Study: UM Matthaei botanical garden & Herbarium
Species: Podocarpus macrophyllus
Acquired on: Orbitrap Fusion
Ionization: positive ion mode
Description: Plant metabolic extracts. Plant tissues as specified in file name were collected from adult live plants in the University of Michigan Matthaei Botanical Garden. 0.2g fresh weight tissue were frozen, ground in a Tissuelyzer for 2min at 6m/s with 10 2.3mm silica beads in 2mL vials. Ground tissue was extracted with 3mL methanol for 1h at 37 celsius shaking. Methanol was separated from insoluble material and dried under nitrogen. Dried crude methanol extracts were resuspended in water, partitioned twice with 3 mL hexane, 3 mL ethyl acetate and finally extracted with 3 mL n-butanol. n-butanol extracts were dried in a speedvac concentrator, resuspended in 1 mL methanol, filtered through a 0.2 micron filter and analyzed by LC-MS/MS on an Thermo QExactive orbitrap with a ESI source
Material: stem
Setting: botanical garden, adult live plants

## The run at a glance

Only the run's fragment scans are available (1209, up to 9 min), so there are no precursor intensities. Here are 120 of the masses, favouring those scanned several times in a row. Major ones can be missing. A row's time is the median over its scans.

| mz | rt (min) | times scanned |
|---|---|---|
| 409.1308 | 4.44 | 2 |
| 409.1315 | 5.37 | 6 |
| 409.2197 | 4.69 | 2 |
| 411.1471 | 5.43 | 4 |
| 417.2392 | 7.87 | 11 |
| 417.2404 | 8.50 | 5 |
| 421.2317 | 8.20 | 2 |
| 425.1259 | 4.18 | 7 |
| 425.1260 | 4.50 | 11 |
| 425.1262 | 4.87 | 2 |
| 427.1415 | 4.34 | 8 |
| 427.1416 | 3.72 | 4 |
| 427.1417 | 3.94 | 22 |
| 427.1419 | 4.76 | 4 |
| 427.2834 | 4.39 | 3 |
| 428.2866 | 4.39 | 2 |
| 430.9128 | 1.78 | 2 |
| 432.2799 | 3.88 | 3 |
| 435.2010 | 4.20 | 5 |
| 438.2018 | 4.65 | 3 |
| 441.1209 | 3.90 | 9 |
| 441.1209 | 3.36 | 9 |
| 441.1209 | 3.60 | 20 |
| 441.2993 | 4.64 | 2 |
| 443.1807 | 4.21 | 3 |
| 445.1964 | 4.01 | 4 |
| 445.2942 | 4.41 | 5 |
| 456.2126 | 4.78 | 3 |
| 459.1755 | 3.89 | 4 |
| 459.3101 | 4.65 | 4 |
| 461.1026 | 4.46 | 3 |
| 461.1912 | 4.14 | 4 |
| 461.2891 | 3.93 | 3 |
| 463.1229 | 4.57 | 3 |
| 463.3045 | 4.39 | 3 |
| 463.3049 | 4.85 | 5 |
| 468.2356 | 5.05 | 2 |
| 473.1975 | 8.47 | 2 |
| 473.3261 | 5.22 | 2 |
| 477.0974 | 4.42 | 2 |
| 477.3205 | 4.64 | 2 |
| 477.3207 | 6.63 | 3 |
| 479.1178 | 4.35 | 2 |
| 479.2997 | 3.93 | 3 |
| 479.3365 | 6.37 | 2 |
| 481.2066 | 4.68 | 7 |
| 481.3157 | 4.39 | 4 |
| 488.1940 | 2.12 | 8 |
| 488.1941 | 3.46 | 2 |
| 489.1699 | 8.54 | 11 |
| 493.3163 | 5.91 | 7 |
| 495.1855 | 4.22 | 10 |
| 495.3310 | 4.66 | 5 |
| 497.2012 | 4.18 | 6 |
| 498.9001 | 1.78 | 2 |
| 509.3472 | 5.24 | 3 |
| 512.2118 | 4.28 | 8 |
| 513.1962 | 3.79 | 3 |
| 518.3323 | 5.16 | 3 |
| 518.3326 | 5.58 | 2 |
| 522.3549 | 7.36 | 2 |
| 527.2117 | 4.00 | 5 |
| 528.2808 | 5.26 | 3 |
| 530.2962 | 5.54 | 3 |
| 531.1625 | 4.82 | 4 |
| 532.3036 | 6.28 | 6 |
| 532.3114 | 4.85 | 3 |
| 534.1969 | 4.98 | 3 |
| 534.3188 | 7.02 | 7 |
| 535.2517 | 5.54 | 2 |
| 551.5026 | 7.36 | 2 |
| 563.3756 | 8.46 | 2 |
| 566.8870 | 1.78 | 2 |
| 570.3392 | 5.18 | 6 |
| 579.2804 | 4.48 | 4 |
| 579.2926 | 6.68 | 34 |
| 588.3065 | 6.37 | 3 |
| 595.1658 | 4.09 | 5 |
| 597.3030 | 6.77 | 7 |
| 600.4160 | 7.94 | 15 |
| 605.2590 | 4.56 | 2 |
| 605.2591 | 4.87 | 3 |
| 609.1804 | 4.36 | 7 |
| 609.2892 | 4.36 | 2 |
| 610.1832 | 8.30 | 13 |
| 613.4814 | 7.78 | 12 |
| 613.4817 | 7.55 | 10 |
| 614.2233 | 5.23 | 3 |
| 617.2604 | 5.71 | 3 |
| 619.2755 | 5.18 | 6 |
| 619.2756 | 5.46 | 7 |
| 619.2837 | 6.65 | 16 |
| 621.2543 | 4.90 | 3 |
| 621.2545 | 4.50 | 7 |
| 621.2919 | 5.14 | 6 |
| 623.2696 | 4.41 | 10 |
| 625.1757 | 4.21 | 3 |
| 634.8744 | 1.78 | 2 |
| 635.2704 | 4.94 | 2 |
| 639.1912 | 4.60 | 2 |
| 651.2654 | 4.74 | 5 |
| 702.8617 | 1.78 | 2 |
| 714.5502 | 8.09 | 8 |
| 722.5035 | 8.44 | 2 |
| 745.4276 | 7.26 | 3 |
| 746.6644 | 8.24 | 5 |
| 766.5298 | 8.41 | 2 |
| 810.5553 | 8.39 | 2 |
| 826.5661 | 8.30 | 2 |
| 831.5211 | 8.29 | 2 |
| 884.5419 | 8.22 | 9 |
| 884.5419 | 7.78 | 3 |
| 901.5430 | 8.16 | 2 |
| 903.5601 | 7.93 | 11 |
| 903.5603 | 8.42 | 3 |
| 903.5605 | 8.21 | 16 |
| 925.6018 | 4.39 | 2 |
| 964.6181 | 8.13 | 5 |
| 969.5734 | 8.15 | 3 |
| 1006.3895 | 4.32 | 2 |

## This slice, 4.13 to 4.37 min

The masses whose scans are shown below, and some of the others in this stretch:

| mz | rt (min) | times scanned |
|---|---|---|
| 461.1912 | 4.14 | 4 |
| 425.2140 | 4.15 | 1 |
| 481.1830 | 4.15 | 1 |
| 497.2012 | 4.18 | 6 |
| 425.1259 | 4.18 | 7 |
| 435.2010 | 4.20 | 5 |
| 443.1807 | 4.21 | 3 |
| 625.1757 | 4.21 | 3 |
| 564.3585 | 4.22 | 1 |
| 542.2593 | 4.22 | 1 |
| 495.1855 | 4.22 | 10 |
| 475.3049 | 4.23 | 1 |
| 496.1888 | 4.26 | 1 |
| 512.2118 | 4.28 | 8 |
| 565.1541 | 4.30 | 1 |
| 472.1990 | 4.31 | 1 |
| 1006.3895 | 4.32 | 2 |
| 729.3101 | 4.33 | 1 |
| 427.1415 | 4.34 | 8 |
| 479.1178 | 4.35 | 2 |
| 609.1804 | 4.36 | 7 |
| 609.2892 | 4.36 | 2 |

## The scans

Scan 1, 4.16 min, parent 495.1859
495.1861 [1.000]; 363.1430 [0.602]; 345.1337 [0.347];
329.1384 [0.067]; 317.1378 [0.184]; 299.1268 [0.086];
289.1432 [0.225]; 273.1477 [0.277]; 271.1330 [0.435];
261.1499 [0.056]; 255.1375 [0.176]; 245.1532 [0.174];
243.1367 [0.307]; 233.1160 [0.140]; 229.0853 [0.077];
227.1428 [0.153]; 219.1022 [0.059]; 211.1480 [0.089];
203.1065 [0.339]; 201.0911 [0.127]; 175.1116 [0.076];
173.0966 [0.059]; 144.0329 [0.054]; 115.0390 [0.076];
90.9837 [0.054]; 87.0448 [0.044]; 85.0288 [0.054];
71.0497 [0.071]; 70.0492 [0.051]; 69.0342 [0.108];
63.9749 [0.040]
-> C24H31O11+; most likely C24H30O11 as [M+H]+. No structure assigned.
Structure candidates for C24H30O11 [M+H]+, most likely first:
CC(C)c1oc(=O)cc2c1C(OC1OCC(O)C(O)C1O)C1OC(=O)C3(C)C(O)C4OC4C2(C)C13 (0.35)
other (0.65)

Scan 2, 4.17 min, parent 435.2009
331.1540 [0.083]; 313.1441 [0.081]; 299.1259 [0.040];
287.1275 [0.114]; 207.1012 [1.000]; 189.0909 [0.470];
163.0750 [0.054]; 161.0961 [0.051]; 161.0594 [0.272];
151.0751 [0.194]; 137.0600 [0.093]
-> C23H31O8+; most likely C23H30O8 as [M+H]+. No structure assigned.
Structure candidates for C23H30O8 [M+H]+, most likely first:
COc1cc(C2Oc3c(OC)cc(CCCO)cc3C2CO)ccc1OC(CO)CO (0.26)
COc1cc(C2Oc3c(OC)cc(CCCO)cc3C2CO)ccc1OC(O)CCO (0.05)
other (0.69)

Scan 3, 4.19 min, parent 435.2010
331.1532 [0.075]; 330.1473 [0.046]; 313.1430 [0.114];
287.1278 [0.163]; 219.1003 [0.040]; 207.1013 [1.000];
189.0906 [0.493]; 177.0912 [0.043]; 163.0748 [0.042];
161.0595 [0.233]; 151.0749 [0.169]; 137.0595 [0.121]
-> C23H31O8+; most likely C23H30O8 as [M+H]+. No structure assigned.
Structure candidates for C23H30O8 [M+H]+, most likely first:
COc1cc(C2Oc3c(OC)cc(CCCO)cc3C2CO)ccc1OC(CO)CO (0.26)
COc1cc(C2Oc3c(OC)cc(CCCO)cc3C2CO)ccc1OC(O)CCO (0.05)
other (0.69)

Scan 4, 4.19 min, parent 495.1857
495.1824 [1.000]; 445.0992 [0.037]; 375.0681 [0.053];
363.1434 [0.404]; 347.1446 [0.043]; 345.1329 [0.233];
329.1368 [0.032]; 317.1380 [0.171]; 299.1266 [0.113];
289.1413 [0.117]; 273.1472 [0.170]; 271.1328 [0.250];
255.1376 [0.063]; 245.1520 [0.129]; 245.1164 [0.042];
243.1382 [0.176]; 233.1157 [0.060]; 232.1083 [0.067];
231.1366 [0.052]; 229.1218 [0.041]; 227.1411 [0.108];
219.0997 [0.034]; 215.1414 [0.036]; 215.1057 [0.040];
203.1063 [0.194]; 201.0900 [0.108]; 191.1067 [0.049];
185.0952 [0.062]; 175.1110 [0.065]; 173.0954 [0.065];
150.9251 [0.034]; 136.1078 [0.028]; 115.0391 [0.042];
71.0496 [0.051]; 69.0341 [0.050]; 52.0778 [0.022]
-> Neutral losses: C5H8O4 to 363.1434. Small ions: 115.0391 C5H7O3+, 71.0496 C4H7O+, 69.0341 C4H5O+.

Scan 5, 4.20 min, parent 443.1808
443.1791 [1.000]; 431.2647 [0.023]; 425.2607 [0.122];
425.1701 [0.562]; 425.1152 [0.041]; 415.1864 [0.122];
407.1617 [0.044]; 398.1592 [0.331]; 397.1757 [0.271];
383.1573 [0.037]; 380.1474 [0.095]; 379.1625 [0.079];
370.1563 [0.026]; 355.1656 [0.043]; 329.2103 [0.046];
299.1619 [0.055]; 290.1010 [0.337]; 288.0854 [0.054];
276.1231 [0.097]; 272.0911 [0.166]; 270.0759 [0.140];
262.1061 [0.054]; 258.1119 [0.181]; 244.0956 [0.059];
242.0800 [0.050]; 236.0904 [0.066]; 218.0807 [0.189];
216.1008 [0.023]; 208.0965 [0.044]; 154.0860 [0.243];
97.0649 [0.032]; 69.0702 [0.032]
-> C23H27N2O7+; most likely C23H26N2O7 as [M+H]+. No structure assigned.

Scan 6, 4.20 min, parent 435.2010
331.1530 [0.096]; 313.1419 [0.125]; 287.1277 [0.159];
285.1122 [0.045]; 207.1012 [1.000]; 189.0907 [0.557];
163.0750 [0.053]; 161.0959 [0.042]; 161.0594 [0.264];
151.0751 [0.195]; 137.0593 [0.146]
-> C23H31O8+; most likely C23H30O8 as [M+H]+. No structure assigned.
Structure candidates for C23H30O8 [M+H]+, most likely first:
COc1cc(C2Oc3c(OC)cc(CCCO)cc3C2CO)ccc1OC(CO)CO (0.26)
COc1cc(C2Oc3c(OC)cc(CCCO)cc3C2CO)ccc1OC(O)CCO (0.05)
other (0.69)

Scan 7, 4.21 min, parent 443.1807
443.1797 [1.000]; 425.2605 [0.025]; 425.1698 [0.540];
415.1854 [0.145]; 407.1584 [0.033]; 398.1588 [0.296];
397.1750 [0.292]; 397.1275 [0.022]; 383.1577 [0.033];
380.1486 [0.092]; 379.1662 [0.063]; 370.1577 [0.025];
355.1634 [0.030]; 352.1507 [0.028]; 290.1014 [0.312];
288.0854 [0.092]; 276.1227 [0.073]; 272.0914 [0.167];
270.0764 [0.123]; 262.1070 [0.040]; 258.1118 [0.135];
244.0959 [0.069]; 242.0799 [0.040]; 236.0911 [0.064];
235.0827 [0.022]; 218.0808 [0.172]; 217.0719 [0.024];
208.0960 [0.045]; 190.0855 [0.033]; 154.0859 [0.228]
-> C23H27N2O7+; most likely C23H26N2O7 as [M+H]+. No structure assigned.

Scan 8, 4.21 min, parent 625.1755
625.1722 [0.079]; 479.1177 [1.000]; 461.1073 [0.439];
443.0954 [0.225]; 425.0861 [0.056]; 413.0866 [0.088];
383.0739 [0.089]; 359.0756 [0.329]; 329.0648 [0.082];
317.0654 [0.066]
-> Composition C28H33O16+; not identified further. Likely class: Flavonoids.

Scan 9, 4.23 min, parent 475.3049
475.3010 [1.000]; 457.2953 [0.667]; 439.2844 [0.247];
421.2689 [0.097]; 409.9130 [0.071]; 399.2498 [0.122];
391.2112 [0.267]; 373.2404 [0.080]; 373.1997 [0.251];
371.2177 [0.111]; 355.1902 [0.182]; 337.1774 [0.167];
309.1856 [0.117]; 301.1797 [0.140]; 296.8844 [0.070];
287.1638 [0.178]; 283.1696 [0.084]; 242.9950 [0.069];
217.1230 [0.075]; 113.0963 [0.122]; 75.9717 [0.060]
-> Composition C28H43O6+; not identified further.

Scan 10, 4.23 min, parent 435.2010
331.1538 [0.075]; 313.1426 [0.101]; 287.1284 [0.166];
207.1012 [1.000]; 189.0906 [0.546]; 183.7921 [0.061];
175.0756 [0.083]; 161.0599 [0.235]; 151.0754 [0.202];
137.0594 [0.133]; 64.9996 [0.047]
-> C23H31O8+; most likely C23H30O8 as [M+H]+. No structure assigned.
Structure candidates for C23H30O8 [M+H]+, most likely first:
COc1cc(C2Oc3c(OC)cc(CCCO)cc3C2CO)ccc1OC(CO)CO (0.26)
COc1cc(C2Oc3c(OC)cc(CCCO)cc3C2CO)ccc1OC(O)CCO (0.05)
other (0.69)

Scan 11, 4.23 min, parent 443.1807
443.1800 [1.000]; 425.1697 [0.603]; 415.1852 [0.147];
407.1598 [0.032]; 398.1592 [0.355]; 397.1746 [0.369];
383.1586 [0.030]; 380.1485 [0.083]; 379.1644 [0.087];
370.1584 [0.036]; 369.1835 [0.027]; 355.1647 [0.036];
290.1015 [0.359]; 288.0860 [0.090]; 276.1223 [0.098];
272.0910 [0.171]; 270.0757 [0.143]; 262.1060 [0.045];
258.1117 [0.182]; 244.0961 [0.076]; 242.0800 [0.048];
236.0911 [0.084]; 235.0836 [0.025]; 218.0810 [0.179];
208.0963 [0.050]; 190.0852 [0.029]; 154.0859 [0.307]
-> C23H27N2O7+; most likely C23H26N2O7 as [M+H]+. No structure assigned.

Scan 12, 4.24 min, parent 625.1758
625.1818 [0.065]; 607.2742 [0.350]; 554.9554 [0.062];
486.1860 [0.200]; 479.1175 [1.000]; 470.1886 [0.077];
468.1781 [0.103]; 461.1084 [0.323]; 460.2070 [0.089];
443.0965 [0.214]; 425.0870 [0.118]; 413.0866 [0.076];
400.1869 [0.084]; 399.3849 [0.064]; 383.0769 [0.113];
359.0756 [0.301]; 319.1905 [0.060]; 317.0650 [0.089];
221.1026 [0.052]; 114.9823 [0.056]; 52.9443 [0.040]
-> Composition C28H33O16+; not identified further. Likely class: Flavonoids.

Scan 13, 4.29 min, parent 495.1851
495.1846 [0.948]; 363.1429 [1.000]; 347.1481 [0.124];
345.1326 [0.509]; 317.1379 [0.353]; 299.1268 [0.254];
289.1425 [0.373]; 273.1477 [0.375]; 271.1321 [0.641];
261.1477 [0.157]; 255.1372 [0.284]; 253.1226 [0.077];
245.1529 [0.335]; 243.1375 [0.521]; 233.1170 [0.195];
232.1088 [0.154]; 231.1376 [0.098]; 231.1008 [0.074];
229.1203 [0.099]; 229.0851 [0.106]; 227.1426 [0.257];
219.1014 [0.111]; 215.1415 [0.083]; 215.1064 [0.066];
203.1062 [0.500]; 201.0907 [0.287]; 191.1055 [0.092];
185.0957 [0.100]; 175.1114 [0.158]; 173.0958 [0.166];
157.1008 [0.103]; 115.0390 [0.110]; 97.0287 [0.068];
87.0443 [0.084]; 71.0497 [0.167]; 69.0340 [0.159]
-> C24H31O11+; most likely C24H30O11 as [M+H]+. No structure assigned.
Structure candidates for C24H30O11 [M+H]+, most likely first:
CC(C)c1oc(=O)cc2c1C(OC1OCC(O)C(O)C1O)C1OC(=O)C3(C)C(O)C4OC4C2(C)C13 (0.35)
other (0.65)

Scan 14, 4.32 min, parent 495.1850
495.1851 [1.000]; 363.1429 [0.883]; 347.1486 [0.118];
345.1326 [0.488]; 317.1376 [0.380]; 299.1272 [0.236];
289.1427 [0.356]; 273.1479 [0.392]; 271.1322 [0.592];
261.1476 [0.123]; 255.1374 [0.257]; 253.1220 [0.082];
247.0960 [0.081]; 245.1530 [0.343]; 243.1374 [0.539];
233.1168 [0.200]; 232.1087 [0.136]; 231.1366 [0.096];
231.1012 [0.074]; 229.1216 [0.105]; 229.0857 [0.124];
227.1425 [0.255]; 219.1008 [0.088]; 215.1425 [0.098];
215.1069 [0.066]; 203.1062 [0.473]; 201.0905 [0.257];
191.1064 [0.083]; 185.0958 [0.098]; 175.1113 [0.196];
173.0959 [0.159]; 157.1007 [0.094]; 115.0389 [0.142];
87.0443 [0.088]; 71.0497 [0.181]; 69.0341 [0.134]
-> Neutral losses: C5H8O4 to 363.1429. C24H31O11+; most likely C24H30O11 as [M+H]+. No structure assigned.
Structure candidates for C24H30O11 [M+H]+, most likely first:
CC(C)c1oc(=O)cc2c1C(OC1OCC(O)C(O)C1O)C1OC(=O)C3(C)C(O)C4OC4C2(C)C13 (0.35)
other (0.65)

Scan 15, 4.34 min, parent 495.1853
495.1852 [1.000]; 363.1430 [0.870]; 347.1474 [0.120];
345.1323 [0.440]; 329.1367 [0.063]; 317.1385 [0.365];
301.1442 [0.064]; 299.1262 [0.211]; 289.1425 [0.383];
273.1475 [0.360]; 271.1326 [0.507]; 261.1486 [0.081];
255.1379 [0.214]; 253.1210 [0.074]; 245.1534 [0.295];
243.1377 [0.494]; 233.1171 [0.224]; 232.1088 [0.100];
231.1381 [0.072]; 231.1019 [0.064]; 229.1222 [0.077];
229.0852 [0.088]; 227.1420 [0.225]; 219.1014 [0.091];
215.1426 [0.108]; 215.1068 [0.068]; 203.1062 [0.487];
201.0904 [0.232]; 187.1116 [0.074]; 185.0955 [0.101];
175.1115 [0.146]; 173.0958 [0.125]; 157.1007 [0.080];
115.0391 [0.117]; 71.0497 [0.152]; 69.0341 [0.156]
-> C24H31O11+; most likely C24H30O11 as [M+H]+. No structure assigned.
Structure candidates for C24H30O11 [M+H]+, most likely first:
CC(C)c1oc(=O)cc2c1C(OC1OCC(O)C(O)C1O)C1OC(=O)C3(C)C(O)C4OC4C2(C)C13 (0.35)
other (0.65)

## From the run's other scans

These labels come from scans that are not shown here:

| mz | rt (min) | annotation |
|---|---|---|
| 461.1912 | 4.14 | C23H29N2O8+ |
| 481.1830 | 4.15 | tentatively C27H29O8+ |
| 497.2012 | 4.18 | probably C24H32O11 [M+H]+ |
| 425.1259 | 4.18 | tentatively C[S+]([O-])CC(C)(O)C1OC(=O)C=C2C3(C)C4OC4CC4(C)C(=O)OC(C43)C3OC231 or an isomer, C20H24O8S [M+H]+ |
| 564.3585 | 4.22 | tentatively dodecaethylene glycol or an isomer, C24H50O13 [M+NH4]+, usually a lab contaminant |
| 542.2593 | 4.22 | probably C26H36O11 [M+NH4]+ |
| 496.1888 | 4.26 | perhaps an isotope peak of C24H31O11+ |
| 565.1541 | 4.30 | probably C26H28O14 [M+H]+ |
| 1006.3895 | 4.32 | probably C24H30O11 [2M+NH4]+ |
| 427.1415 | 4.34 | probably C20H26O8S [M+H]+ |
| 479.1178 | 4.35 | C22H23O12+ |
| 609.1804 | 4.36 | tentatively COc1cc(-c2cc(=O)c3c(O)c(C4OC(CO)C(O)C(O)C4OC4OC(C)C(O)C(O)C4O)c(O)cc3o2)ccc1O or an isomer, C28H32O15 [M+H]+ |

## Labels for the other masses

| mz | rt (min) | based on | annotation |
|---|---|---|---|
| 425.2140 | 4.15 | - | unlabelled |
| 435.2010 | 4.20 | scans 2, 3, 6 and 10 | probably C23H30O8 [M+H]+ |
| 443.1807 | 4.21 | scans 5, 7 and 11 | probably C23H26N2O7 [M+H]+ |
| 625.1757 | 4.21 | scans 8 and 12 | C28H33O16+ |
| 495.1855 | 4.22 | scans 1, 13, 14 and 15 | probably C24H30O11 [M+H]+ |
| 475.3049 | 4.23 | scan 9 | C28H43O6+ |
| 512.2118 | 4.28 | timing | probably [M+NH4]+ of the molecule that gives 495.1855 (C24H30O11) |
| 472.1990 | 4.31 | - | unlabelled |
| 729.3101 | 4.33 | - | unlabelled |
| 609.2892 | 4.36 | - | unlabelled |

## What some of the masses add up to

- At 4.22 min, 2 masses probably come from one molecule, C24H30O11: 495.1855 [M+H]+ and 512.2118 [M+NH4]+.